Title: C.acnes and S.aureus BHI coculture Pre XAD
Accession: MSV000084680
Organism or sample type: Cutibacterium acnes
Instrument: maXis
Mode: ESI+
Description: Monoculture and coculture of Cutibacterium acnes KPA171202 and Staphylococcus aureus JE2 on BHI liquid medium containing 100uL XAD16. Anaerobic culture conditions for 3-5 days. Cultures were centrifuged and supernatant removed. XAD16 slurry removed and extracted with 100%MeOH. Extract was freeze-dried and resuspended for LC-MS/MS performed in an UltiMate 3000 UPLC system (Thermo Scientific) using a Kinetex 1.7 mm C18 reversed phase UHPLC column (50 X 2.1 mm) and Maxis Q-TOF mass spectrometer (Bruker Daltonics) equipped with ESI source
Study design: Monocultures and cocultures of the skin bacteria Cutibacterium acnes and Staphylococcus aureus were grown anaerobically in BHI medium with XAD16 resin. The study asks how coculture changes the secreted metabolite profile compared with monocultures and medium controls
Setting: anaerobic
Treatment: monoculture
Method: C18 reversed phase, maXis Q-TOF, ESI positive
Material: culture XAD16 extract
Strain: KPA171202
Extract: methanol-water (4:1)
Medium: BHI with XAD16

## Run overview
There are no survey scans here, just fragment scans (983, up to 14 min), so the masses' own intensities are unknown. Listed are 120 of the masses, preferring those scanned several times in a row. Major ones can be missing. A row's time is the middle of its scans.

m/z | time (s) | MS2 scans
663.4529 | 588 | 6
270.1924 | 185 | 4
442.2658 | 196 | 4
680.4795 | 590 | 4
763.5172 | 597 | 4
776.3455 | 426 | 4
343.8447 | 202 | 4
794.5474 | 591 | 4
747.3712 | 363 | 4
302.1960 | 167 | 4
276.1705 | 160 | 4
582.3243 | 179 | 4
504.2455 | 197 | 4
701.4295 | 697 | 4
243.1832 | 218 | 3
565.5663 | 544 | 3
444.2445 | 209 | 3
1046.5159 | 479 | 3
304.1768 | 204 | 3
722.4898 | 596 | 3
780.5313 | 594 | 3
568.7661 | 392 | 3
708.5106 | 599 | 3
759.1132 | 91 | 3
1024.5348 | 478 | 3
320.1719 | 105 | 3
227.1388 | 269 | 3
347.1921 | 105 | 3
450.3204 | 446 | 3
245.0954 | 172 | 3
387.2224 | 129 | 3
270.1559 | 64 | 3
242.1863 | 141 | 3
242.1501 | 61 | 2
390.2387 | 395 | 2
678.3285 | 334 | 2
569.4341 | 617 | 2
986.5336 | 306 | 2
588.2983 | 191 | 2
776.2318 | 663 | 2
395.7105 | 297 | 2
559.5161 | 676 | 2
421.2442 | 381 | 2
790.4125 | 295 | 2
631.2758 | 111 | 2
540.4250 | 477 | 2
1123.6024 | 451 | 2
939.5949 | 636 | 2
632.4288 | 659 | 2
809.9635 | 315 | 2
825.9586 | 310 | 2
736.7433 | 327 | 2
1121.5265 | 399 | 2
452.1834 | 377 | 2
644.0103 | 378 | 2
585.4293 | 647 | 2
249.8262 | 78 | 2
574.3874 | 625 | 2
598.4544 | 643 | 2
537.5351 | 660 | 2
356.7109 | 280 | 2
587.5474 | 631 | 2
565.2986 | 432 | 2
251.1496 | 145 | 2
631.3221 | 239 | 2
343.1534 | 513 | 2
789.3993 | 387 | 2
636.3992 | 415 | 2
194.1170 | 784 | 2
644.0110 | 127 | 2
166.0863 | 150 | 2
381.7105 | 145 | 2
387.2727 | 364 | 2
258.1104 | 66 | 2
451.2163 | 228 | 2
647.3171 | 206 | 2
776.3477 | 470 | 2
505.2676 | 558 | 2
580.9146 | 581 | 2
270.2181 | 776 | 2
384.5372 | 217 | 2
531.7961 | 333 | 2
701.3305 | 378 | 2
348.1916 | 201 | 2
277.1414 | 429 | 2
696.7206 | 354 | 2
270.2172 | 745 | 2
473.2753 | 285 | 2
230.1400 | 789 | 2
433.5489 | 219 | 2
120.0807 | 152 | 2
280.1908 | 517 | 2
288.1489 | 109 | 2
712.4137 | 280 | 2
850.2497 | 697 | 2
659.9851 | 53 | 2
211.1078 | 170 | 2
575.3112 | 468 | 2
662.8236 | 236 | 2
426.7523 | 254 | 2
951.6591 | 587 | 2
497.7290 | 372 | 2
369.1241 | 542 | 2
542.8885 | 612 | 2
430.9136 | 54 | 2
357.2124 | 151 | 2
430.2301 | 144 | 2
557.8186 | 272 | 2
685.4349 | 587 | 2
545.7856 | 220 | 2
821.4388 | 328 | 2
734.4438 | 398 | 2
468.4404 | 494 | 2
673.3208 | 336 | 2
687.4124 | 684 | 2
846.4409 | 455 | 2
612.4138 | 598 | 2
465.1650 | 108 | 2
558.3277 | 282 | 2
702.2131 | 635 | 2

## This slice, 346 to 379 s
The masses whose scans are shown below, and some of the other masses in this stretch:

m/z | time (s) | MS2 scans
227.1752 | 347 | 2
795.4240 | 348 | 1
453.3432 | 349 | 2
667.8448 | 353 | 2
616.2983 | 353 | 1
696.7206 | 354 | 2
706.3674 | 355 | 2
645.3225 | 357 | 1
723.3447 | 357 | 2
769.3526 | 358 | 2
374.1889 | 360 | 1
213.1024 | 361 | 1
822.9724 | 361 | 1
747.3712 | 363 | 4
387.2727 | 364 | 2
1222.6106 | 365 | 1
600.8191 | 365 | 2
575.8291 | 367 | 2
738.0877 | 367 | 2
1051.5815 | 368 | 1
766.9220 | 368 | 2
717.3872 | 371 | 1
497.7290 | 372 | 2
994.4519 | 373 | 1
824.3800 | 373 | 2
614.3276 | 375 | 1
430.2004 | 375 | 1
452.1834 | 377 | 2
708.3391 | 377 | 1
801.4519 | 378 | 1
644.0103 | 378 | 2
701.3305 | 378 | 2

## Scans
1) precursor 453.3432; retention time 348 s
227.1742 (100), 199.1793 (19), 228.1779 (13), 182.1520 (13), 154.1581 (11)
Ion formula C24H45N4O4+; adduct and structure open. This ion alone may not settle the call.

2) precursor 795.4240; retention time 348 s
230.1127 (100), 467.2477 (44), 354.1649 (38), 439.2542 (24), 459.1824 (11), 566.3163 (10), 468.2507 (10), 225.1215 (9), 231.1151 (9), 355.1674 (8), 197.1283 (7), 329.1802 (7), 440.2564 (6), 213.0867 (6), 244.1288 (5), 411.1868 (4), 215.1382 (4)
Ion C36H59N8O12+, likely [M+H]+ of C36H58N8O12; structure open. Estimated probability 0.79.
Structure candidates for C36H58N8O12 [M+H]+, most likely first: CCC(C)C(NC(=O)C(CCC(=O)O)NC(=O)C(CC(C)C)NC(=O)C1CCC(=O)N1)C(=O)NC(C(=O)N1CCCC1C(=O)NC(CC(N)=O)C(=O)O)C(C)C (in silico) (8%) | CCC(C)C(NC(=O)C1CCC(=O)N1)C(=O)NC(CCC(=O)O)C(=O)NC(C(=O)NC(C(=O)N1CCCC1C(=O)NC(CC(N)=O)C(=O)O)C(C)C)C(C)CC (in silico) (3%) | none of these (89%)
Peak assignments: 459.1824 C17H27N6O9+ | 329.1802 C13H29O9+ | 244.1288 C10H18N3O4+ | 230.1127 C9H16N3O4+ | 215.1382 C10H19N2O3+ | 213.0867 C9H13N2O4+ | 197.1283 C10H17N2O2+

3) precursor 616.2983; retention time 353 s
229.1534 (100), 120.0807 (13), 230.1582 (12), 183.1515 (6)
Ion C30H42N5O9+, likely [M+H]+ of C30H41N5O9; structure open. Estimated probability 0.81.
Structure candidates for C30H41N5O9 [M+H]+, most likely first: CCC(C)C(NC(=O)C1CCCN1C(=O)C(Cc1ccccc1)NC(=O)C(CCC(=O)O)NC(=O)C1CCC(=O)N1)C(=O)O (in silico) (7%) | CC(C)CC(NC(=O)C1CCCN1C(=O)C(Cc1ccccc1)NC(=O)C(CCC(=O)O)NC(=O)C1CCC(=O)N1)C(=O)O (in silico) (4%) | none of these (89%)
Peak assignments: 120.0807 C8H10N+

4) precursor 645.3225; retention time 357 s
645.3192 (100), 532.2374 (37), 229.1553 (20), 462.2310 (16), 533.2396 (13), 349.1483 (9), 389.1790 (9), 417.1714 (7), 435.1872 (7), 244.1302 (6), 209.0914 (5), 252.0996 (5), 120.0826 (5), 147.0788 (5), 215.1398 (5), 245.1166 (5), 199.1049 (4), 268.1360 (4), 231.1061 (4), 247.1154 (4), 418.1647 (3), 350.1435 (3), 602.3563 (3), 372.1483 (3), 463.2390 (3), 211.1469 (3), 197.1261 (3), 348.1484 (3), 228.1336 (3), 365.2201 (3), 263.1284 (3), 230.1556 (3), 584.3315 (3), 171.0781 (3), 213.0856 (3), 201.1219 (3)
Ion C29H46N6NaO9+, likely [M+Na]+ of C29H46N6O9; structure open. Estimated probability 0.83.
Peak assignments: 645.3192 precursor | 532.2374 C23H35N5NaO8+ | 462.2310 C20H33N5NaO6+ | 372.1483 C12H23N5NaO7+ | 252.0996 C14H15NNaO2+ | 245.1166 C15H17O3+ | 231.1061 C6H16N4NaO4+ | 228.1336 C10H18N3O3+ | 209.0914 C10H13N2O3+ | 199.1049 C7H16N2NaO3+ | 197.1261 C8H18N2NaO2+ | 171.0781 C10H12NaO+ | 147.0788 C8H12NaO+

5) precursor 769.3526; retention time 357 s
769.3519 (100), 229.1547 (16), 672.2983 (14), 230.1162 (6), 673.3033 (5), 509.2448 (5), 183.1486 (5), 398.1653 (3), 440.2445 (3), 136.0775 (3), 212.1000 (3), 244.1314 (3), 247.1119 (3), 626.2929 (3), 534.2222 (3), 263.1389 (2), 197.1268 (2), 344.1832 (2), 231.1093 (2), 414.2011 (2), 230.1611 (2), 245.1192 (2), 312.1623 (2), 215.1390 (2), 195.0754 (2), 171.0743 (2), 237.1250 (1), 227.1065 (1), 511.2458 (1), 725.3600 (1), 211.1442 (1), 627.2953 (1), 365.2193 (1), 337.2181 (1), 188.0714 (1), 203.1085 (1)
Ion C39H50N6NaO9+, likely [M+Na]+ of C39H50N6O9; structure open. This ion alone may not settle the call. Estimated probability 0.83.
Peak assignments: 769.3519 precursor | 725.3600 C38H50N6NaO7+ (loss of CO2) | 672.2983 C34H43N5NaO8+ (loss of C5H7NO) | 337.2181 C12H29N6O5+ | 312.1623 C22H20N2+• | 263.1389 C14H19N2O3+ | 245.1192 C18H15N+• | 244.1314 C13H19NNaO2+ | 237.1250 C15H18NaO+ | 229.1547 C11H21N2O3+ | 227.1065 C15H15O2+ | 215.1390 C10H19N2O3+ | 211.1442 C11H19N2O2+ | 197.1268 C8H18N2NaO2+ | 188.0714 C11H10NO2+ | 183.1486 C10H19N2O+ | 171.0743 C5H12N2NaO3+

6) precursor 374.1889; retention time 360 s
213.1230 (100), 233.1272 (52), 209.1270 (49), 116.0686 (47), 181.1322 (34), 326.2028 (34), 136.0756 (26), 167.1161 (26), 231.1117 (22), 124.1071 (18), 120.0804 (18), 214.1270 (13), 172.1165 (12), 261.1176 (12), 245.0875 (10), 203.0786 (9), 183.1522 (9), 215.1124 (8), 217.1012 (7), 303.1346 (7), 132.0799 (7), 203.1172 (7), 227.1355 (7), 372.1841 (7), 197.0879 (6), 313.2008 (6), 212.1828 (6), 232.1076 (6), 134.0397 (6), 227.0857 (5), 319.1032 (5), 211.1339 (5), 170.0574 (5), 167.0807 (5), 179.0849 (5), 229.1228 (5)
Small ions: 136.0756 C8H10NO+, 120.0804 C8H10N+.

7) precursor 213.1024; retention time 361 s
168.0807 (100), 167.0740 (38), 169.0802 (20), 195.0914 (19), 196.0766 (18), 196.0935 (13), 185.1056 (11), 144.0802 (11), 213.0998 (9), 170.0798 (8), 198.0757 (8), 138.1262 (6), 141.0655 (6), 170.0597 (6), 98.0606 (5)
Ion formula probably C13H13N2O+. The call may need more than this one scan. Estimated probability 0.71.
Peak assignments: 213.0998 precursor | 196.0766 C13H10NO+ (loss of NH3) | 195.0914 C13H11N2+ (loss of H2O) | 170.0597 C11H8NO+ (loss of C2H5N) | 168.0807 C12H10N+ (loss of CH3NO) | 167.0740 C12H9N+• | 144.0802 C10H10N+ (loss of C3H3NO) | 98.0606 C5H8NO+

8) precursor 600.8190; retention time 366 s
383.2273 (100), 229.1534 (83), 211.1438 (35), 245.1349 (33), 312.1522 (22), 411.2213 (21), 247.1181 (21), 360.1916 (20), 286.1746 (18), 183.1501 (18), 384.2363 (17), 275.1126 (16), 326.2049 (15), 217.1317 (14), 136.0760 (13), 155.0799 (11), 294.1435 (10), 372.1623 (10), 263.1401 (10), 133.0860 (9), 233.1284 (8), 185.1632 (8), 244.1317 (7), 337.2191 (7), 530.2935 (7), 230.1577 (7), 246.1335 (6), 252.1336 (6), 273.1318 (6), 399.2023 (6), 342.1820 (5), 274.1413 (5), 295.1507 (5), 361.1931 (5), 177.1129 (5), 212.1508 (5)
Small ions: 136.0760 C8H10NO+, 133.0860 C6H13O3+.

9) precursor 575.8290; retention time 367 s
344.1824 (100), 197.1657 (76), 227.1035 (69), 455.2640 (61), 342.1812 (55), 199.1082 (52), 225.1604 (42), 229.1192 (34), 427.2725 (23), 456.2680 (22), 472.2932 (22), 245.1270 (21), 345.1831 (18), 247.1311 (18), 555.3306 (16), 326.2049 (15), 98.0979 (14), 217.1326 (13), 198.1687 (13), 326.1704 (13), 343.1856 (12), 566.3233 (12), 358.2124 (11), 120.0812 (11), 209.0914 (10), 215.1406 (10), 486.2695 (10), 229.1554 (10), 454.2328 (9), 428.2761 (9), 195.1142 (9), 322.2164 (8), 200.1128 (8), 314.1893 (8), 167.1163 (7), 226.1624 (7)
Small ions: 120.0812 C8H10N+.

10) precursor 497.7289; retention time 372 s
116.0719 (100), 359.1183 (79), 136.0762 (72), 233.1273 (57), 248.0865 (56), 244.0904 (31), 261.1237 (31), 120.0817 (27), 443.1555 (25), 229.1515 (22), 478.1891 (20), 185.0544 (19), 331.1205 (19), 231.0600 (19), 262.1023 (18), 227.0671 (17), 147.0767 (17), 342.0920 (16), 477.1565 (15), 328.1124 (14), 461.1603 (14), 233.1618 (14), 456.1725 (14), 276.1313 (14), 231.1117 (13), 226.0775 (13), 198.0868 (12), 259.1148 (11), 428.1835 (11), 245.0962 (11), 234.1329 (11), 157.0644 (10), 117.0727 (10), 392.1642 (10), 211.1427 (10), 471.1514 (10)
Small ions: 147.0767 C5H11N2O3+, 136.0762 C8H10NO+.

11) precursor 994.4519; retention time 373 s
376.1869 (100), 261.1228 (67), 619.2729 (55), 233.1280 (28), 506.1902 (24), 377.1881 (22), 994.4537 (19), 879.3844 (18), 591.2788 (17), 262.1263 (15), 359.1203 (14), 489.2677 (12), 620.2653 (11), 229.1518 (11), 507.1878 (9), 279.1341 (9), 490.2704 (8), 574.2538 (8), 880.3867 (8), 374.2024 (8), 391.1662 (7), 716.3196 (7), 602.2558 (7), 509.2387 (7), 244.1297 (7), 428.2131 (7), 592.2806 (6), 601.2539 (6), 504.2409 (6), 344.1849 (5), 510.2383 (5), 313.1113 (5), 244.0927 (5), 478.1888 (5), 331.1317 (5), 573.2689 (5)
Ion formula probably C47H64N9O15+. Estimated probability 0.61.
Peak assignments: 994.4537 precursor | 879.3844 C42H55N8O13+ | 344.1849 C20H26NO4+ | 313.1113 C7H17N6O8+ | 261.1228 C14H17N2O3+ | 244.0927 C9H14N3O5+ | 233.1280 C13H17N2O2+

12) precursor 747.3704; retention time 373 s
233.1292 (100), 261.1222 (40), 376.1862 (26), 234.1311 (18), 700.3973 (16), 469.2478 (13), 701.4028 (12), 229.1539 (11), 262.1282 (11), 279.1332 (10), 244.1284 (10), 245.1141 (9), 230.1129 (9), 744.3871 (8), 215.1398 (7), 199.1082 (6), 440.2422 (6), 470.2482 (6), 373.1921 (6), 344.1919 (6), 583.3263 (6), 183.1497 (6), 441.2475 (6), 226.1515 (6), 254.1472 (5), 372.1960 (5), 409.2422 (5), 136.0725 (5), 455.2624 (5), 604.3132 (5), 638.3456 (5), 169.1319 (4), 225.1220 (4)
This mass peaks at the same time as that of scan 5, and together they fit one molecule, C39H50N6O9, as [M+Na]+ there and [M+H]+ here. That would make the ion C39H51N6O9+.
Peak assignments: 638.3456 C35H48N3O8+ | 604.3132 C33H42N5O6+ | 469.2478 C30H33N2O3+ | 440.2422 C26H34NO5+ | 376.1862 C19H26N3O5+ | 279.1332 C14H19N2O4+ | 244.1284 C10H18N3O4+ | 233.1292 C13H17N2O2+ | 230.1129 C9H16N3O4+ | 229.1539 C11H21N2O3+ | 226.1515 C6H20N5O4+ | 215.1398 C10H19N2O3+ | 199.1082 C9H15N2O3+ | 183.1497 C10H19N2O+ | 136.0725 C3H10N3O3+

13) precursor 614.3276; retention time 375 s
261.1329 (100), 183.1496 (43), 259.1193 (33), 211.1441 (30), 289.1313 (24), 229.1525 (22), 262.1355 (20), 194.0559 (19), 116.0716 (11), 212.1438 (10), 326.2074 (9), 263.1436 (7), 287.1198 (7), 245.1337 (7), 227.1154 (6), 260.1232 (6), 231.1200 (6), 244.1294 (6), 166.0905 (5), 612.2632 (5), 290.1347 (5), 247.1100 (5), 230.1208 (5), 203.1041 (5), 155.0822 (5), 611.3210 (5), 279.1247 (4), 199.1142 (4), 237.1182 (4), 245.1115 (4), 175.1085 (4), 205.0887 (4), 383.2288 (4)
Ion formula probably C30H44N7O7+. Estimated probability 0.57.
Peak assignments: 383.2288 C18H31N4O5+ | 279.1247 C16H15N4O+ | 263.1436 C19H19O+ | 261.1329 C12H21O6+ | 259.1193 C13H15N4O2+ | 245.1337 C19H17+ | 244.1294 C10H18N3O4+ | 231.1200 C7H15N6O3+ | 212.1438 C15H18N+ | 211.1441 C11H19N2O2+ | 203.1041 C9H11N6+ | 194.0559 C8H8N3O3+ | 183.1496 C10H19N2O+ | 175.1085 C7H15N2O3+ | 155.0822 C7H11N2O2+ | 116.0716 C5H10NO2+

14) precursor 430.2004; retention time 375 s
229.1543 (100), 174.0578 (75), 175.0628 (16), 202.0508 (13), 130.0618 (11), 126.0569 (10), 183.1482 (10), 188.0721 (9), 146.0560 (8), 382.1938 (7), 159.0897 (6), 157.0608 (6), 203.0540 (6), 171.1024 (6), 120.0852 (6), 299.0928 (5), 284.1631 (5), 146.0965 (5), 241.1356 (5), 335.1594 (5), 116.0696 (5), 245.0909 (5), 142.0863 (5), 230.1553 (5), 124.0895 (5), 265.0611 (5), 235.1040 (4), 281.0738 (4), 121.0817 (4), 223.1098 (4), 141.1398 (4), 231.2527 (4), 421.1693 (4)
Ion formula probably C19H32N3O6S+. Estimated probability 0.74. Class: Carboxylic acids and derivatives.
Peak assignments: 335.1594 C17H23N2O5+ | 284.1631 C10H26N3O4S+ | 229.1543 C11H21N2O3+ | 202.0508 C11H8NO3+ | 174.0578 C7H12NO2S+ | 171.1024 C9H15O3+ | 157.0608 C6H9N2O3+ | 146.0965 C10H12N+ | 146.0560 C4H8N3O3+ | 142.0863 C7H12NO2+ | 130.0618 C4H8N3O2+

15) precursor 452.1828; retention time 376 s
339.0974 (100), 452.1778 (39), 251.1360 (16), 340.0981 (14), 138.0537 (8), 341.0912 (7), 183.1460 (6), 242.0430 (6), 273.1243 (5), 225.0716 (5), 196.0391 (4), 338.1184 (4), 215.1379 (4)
Ion C19H31N3NaO6S+, likely [M+Na]+ of C19H31N3O6S; structure open. This scan alone may not settle the call. Estimated probability 0.89.
Peak assignments: 452.1778 precursor | 339.0974 C13H20N2NaO5S+ | 251.1360 C11H20N2NaO3+ | 225.0716 C13H14NaS+ | 183.1460 C8H20N2NaO+

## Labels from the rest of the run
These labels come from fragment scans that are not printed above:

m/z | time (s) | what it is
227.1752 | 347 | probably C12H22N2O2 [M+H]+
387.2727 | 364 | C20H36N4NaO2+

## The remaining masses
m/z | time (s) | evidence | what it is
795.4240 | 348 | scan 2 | probably C36H58N8O12 [M+H]+
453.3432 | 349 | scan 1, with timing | probably [2M+H]+ of the molecule that gives 227.1752 (C12H22N2O2)
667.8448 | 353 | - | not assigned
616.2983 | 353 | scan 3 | probably C30H41N5O9 [M+H]+
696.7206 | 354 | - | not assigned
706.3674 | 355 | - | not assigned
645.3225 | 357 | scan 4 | probably C29H46N6O9 [M+Na]+
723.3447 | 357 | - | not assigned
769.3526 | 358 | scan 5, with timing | probably [M+Na]+ of the molecule that gives 747.3712 (C39H50N6O9)
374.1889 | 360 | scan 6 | not assigned
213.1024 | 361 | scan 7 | tentatively C13H13N2O+
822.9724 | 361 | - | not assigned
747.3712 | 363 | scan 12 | probably C39H50N6O9 [M+H]+
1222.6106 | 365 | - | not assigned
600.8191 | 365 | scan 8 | not assigned
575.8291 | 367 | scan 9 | not assigned
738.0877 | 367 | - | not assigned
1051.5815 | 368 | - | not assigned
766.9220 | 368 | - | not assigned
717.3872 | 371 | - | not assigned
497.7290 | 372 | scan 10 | not assigned
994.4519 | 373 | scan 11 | tentatively C47H64N9O15+
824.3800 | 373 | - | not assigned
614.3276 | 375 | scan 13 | tentatively C30H44N7O7+
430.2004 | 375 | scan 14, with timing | probably [M+H]+ of the molecule that gives 452.1834 (C19H31N3O6S)
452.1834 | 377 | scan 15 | probably C19H31N3O6S [M+Na]+
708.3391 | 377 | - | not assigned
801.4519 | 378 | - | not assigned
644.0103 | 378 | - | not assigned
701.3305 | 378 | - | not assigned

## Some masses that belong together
- At 347 s, 2 masses probably come from one molecule, C12H22N2O2: 227.1752 [M+H]+ and 453.3432 [2M+H]+.
- At 363 s, 2 masses probably come from one molecule, C39H50N6O9: 747.3712 [M+H]+ and 769.3526 [M+Na]+.
- At 377 s, 2 masses probably come from one molecule, C19H31N3O6S: 452.1834 [M+Na]+ and 430.2004 [M+H]+.